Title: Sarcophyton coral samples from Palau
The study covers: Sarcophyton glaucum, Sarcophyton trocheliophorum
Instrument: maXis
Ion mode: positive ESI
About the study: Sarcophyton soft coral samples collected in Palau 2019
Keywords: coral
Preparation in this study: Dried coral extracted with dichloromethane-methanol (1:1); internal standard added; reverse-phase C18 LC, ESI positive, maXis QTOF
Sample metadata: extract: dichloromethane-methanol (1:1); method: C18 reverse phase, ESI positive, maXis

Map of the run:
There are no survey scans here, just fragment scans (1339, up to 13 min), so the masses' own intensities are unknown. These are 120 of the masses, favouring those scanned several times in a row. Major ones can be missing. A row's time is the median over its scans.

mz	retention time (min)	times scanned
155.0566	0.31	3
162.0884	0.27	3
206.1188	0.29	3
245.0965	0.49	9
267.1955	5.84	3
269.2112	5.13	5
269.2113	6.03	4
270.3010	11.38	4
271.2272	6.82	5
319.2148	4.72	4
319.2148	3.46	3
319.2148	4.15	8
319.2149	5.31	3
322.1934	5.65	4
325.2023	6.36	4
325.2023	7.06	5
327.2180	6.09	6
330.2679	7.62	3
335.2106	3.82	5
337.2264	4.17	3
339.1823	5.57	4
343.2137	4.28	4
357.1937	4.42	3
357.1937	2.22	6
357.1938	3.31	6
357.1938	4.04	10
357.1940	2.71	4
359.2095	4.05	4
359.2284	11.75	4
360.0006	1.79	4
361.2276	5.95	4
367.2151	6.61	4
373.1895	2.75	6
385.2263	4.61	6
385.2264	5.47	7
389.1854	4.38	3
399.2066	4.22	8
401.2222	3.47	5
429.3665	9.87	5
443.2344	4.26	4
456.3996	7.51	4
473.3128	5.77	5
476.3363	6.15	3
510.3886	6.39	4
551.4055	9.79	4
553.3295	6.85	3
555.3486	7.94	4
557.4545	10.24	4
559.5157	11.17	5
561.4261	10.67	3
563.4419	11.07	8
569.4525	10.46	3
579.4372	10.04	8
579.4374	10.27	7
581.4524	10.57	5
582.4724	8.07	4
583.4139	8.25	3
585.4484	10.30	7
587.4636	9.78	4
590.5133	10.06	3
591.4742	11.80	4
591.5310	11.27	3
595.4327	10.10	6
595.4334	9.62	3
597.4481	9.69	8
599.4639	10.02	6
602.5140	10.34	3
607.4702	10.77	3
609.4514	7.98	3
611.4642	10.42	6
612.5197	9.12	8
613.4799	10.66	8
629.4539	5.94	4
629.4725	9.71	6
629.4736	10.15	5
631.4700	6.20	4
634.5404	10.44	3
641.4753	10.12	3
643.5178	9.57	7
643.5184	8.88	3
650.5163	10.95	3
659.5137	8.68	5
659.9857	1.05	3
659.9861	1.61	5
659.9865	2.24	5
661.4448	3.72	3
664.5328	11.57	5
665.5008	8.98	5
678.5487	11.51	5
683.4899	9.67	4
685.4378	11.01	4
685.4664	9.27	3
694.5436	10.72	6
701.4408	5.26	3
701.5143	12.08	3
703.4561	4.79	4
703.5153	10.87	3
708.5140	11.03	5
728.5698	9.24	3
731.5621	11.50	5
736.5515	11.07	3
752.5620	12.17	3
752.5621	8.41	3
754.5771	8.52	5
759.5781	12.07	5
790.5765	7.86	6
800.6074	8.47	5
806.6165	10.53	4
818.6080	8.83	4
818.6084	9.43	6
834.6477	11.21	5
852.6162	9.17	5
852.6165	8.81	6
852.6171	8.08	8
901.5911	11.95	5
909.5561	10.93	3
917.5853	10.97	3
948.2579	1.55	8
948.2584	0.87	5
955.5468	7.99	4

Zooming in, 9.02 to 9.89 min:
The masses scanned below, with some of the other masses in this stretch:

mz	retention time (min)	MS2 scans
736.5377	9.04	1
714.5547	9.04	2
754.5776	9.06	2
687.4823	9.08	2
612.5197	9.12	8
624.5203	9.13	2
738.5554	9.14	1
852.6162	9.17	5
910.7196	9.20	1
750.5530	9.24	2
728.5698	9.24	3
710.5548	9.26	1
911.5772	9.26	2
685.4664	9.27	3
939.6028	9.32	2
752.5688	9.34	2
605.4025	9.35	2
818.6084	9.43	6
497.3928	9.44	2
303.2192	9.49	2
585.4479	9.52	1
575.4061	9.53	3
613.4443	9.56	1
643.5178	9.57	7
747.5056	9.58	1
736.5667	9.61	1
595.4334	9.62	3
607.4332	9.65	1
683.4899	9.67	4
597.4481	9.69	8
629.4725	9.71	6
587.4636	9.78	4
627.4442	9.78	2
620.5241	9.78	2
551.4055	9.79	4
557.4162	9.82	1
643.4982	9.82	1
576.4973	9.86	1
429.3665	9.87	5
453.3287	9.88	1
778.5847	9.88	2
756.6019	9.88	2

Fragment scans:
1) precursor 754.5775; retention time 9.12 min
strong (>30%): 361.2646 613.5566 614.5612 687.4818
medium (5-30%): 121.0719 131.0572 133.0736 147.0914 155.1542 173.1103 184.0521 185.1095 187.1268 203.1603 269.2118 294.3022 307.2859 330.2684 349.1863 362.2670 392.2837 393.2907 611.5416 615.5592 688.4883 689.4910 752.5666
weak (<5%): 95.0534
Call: A weak lead: PE O-38:4, C43H80NO7P, [M+H]+. Confidence 0.52.
Peak assignments:
613.5566: C41H73O3+
611.5416: C41H71O3+
269.2118: C16H29O3+

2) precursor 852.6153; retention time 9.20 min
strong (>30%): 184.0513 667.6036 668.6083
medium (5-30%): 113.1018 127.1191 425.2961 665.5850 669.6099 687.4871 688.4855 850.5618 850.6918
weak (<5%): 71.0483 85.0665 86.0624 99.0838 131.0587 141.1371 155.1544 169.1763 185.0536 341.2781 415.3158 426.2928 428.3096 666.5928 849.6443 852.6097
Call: Best ion formula, uncertain: C48H87NO9P+. Confidence 0.52.
Peak assignments:
852.6097: precursor
668.6083: C41H83NO3P+
667.6036: C45H79O3+
666.5928: C41H81NO3P+
71.0483: C4H7O+

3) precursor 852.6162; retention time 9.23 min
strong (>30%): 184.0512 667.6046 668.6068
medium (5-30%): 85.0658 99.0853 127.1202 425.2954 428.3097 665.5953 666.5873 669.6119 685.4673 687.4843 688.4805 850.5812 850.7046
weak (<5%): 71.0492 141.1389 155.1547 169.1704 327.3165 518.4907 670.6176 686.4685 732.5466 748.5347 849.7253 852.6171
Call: Best ion formula, uncertain: C48H87NO9P+. Confidence 0.52.
Peak assignments:
852.6171: precursor
667.6046: C45H79O3+

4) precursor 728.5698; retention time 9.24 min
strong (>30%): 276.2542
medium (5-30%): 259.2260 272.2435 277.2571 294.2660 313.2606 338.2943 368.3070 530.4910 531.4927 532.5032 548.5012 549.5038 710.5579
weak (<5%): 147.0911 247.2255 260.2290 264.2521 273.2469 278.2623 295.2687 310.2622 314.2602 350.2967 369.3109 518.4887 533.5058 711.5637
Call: Probably HexCer 35:2;O3, C41H77NO9, as [M+H]+. A better scan would help confirm this. Confidence 0.82.
Peak assignments:
710.5579: C41H76NO8+ (loss of H2O)
368.3070: C26H40O+•
276.2542: C15H34NO3+
259.2260: C15H31O3+

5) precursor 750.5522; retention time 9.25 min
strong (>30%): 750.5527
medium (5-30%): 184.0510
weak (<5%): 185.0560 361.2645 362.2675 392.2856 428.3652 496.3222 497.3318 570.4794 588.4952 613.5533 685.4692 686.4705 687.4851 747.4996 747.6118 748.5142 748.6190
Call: Elutes with scan 4, and together they fit one molecule, C41H77NO9, as [M+H]+ there and [M+Na]+ here. Probably HexCer 35:2;O3, C41H77NO9, as [M+Na]+. This ion alone may not settle the call. Confidence 0.72.
Peak assignments:
750.5527: precursor
613.5533: C39H74NaO3+
588.4952: C35H67NNaO4+
184.0510: C12H8O2+•

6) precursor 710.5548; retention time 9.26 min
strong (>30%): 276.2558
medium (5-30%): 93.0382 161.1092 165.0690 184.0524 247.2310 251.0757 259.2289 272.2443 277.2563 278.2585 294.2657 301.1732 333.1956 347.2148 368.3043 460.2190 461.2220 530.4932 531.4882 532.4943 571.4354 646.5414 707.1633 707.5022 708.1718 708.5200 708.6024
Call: Best ion formula, uncertain: C41H76NO8+. This ion alone may not settle the call.

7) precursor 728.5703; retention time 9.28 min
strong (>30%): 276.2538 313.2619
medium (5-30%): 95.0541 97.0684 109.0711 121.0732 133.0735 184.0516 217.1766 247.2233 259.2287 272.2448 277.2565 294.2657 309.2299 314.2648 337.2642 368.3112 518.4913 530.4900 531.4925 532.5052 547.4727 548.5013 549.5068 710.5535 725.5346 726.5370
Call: Probably HexCer 35:2;O3, C41H77NO9, as [M+H]+. Confidence 0.77.
Peak assignments:
547.4727: C35H63O4+
518.4913: C34H64NO2+
309.2299: C18H31NO3+•
276.2538: C15H34NO3+
259.2287: C18H29N+•
184.0516: C12H8O2+•

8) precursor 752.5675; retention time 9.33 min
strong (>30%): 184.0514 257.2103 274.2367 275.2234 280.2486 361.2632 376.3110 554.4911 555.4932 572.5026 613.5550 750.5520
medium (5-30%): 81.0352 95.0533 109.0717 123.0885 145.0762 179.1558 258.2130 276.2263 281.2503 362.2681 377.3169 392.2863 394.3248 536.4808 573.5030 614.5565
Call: Best ion formula, uncertain: C43H78NO9+.

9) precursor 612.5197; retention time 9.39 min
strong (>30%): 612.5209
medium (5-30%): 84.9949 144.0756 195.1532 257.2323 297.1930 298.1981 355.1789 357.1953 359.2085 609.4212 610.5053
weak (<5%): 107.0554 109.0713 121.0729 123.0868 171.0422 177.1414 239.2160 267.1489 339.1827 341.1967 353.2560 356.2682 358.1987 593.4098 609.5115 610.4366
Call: No confident formula. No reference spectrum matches.

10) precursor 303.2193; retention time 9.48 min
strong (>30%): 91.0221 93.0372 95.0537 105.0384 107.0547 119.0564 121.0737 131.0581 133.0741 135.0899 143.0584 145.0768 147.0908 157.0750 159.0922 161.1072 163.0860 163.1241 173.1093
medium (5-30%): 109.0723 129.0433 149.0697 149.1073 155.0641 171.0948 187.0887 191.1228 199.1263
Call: By mass alone: 161.1072 C10H13N2+, 159.0922 C10H11N2+, 149.1073 C9H13N2+. Often a marker: 159.0922 (tryptophan immonium); isomers are possible. No confident formula. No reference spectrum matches.

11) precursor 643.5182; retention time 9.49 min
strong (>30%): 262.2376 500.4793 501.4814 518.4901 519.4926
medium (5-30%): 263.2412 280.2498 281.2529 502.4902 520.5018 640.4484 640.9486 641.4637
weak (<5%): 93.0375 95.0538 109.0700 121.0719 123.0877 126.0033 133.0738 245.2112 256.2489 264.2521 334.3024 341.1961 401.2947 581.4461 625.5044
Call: Best ion formula, uncertain: C36H72N2O5P+. This ion alone may not settle the call.

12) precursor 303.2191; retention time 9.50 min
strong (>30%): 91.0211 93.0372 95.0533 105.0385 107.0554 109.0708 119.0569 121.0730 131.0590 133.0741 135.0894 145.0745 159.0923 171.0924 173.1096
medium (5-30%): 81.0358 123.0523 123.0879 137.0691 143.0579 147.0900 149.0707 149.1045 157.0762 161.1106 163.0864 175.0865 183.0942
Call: By mass alone: 157.0762 C10H9N2+. No confident formula. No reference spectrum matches.

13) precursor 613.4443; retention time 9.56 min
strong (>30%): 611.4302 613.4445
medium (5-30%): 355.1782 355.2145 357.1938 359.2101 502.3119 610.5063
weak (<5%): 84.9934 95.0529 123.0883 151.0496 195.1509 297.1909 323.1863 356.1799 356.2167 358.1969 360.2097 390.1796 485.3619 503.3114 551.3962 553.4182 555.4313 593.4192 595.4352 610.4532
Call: Best ion formula, uncertain: C36H62NaO6+. A better scan would help confirm this.

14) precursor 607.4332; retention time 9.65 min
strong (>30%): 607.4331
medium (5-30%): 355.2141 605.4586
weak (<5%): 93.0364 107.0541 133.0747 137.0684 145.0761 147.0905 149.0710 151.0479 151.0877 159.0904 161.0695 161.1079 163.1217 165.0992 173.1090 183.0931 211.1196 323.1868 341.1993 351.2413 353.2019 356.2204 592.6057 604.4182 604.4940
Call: By mass alone: 161.1079 C10H13N2+, 145.0761 C9H9N2+. No confident formula. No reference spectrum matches.

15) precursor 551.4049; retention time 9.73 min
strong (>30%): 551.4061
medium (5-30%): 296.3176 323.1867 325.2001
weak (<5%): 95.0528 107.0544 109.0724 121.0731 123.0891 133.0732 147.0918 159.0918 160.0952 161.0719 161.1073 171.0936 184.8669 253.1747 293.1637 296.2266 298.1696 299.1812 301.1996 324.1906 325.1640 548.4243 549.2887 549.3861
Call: By mass alone: 161.1073 C10H13N2+, 159.0918 C10H11N2+. Often a marker: 159.0918 (tryptophan immonium); isomers are possible. No confident formula. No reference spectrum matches.

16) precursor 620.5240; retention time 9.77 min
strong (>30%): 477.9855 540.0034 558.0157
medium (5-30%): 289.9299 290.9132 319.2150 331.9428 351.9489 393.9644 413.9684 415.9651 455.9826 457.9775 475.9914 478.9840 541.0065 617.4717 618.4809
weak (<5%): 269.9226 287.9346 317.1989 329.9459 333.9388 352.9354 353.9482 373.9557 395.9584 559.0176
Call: Likely inorganic or metal-containing ion. Confidence 0.80.

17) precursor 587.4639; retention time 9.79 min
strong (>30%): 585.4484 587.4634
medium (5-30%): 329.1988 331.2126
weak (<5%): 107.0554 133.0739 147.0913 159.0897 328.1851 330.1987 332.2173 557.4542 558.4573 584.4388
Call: Ranked ion formulas (unconfirmed): C32H63N2O7+, score 0.35. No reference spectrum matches.

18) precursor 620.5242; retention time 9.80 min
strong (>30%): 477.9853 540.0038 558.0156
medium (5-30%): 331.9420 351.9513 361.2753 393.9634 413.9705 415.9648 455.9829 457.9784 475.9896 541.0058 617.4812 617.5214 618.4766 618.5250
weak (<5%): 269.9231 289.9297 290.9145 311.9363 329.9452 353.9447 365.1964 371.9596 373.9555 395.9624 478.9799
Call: Likely inorganic or metal-containing ion. Confidence 0.80.

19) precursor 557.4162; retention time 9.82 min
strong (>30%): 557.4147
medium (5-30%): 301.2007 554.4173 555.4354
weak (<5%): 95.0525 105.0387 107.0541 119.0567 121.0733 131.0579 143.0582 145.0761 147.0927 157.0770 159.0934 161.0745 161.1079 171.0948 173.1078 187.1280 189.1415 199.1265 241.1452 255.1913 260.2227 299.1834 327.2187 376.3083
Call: By mass alone: 173.1078 C11H13N2+, 161.1079 C10H13N2+, 145.0761 C9H9N2+. No confident formula. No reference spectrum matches.

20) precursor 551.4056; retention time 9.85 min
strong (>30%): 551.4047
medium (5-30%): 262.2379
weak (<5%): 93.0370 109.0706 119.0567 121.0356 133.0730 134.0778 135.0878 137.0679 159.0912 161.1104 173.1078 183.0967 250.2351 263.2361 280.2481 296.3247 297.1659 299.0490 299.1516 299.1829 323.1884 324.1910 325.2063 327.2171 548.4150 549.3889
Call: By mass alone: 173.1078 C11H13N2+, 159.0912 C10H11N2+. No confident formula. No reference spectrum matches.

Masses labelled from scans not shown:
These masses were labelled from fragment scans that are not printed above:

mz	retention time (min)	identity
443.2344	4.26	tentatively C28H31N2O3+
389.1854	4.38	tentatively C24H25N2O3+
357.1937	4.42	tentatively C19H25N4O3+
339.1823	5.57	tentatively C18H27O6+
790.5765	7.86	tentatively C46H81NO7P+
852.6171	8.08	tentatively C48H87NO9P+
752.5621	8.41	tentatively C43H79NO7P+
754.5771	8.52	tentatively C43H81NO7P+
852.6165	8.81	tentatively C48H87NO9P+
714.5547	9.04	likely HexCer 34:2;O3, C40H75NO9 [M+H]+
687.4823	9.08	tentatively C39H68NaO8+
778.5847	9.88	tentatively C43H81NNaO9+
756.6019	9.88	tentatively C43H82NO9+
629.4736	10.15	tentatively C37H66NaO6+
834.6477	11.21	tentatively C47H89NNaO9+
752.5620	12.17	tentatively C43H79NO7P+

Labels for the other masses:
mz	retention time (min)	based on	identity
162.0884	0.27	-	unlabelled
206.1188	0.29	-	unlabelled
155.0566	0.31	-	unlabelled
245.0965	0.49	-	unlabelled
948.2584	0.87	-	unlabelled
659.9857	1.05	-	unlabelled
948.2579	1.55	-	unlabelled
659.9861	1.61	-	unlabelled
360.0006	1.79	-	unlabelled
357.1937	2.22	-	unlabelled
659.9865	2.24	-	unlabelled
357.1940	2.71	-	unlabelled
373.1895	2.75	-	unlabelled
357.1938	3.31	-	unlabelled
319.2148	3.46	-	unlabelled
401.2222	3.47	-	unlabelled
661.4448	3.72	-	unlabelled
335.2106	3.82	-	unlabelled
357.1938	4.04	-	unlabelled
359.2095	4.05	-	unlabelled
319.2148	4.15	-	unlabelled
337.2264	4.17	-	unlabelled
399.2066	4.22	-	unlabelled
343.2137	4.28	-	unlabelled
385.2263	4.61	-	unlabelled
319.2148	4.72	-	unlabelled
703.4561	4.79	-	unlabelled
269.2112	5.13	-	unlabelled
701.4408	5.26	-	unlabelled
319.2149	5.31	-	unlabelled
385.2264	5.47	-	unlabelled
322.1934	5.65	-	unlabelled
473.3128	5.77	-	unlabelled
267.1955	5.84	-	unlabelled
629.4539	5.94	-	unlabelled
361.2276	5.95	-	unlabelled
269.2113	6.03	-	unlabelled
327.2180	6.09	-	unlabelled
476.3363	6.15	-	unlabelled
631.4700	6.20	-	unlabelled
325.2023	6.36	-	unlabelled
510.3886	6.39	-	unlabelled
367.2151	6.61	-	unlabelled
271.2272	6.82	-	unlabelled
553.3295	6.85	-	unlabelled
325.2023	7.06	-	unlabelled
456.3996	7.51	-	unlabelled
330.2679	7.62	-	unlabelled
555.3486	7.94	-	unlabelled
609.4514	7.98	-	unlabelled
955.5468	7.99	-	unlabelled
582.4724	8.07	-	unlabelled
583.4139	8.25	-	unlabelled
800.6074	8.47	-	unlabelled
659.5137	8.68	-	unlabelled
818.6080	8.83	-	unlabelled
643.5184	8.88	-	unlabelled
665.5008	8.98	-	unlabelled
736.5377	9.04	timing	probably [M+Na]+ of the molecule that gives 714.5547 (likely HexCer 34:2;O3)
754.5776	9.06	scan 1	tentatively PE O-38:4, C43H80NO7P [M+H]+
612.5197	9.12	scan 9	unlabelled
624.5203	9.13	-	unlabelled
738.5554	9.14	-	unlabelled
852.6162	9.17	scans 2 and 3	tentatively C48H87NO9P+
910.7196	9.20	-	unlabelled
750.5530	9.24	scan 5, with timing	probably [M+Na]+ of the molecule that gives 728.5698 (likely HexCer 35:2;O3)
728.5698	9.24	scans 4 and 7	likely HexCer 35:2;O3, C41H77NO9 [M+H]+
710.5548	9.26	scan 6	tentatively C41H76NO8+
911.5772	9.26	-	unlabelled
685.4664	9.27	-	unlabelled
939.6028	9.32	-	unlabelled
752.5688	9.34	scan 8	tentatively C43H78NO9+
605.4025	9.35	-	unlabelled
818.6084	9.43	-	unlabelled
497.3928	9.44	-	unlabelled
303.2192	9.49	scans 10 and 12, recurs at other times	unlabelled (perhaps background, or a peak's tail)
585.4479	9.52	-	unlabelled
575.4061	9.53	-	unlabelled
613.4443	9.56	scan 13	tentatively C36H62NaO6+
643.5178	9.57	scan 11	tentatively C36H72N2O5P+
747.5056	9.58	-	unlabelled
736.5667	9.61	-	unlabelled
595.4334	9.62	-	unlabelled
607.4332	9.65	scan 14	unlabelled
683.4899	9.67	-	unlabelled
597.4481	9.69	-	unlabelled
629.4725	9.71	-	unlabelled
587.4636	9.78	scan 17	unlabelled
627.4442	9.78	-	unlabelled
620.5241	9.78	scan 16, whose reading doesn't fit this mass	unlabelled
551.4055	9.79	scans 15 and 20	unlabelled
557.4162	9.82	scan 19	unlabelled
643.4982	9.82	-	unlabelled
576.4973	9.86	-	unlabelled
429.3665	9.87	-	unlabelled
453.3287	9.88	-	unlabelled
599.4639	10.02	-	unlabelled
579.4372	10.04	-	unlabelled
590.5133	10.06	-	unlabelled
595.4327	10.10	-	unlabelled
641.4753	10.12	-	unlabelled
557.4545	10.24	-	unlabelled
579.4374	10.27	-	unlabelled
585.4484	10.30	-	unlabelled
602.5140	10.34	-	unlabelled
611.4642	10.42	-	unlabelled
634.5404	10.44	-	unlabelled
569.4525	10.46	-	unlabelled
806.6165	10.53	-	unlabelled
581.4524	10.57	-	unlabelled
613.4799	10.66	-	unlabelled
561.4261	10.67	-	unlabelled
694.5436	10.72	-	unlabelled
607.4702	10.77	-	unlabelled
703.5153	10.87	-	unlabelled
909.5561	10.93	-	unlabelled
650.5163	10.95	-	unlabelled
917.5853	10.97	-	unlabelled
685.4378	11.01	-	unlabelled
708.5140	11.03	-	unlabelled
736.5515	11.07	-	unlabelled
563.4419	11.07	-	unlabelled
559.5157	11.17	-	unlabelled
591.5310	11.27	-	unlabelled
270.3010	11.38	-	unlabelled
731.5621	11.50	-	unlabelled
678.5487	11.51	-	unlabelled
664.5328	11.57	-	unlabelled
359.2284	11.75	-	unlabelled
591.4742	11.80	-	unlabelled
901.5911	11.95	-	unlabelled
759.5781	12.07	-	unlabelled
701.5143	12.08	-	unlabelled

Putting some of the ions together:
- At 9.04 min, 2 masses probably come from one molecule, likely HexCer 34:2;O3 (C40H75NO9): 714.5547 [M+H]+ and 736.5377 [M+Na]+.
- At 9.24 min, 2 masses probably come from one molecule, likely HexCer 35:2;O3 (C41H77NO9): 728.5698 [M+H]+ and 750.5530 [M+Na]+.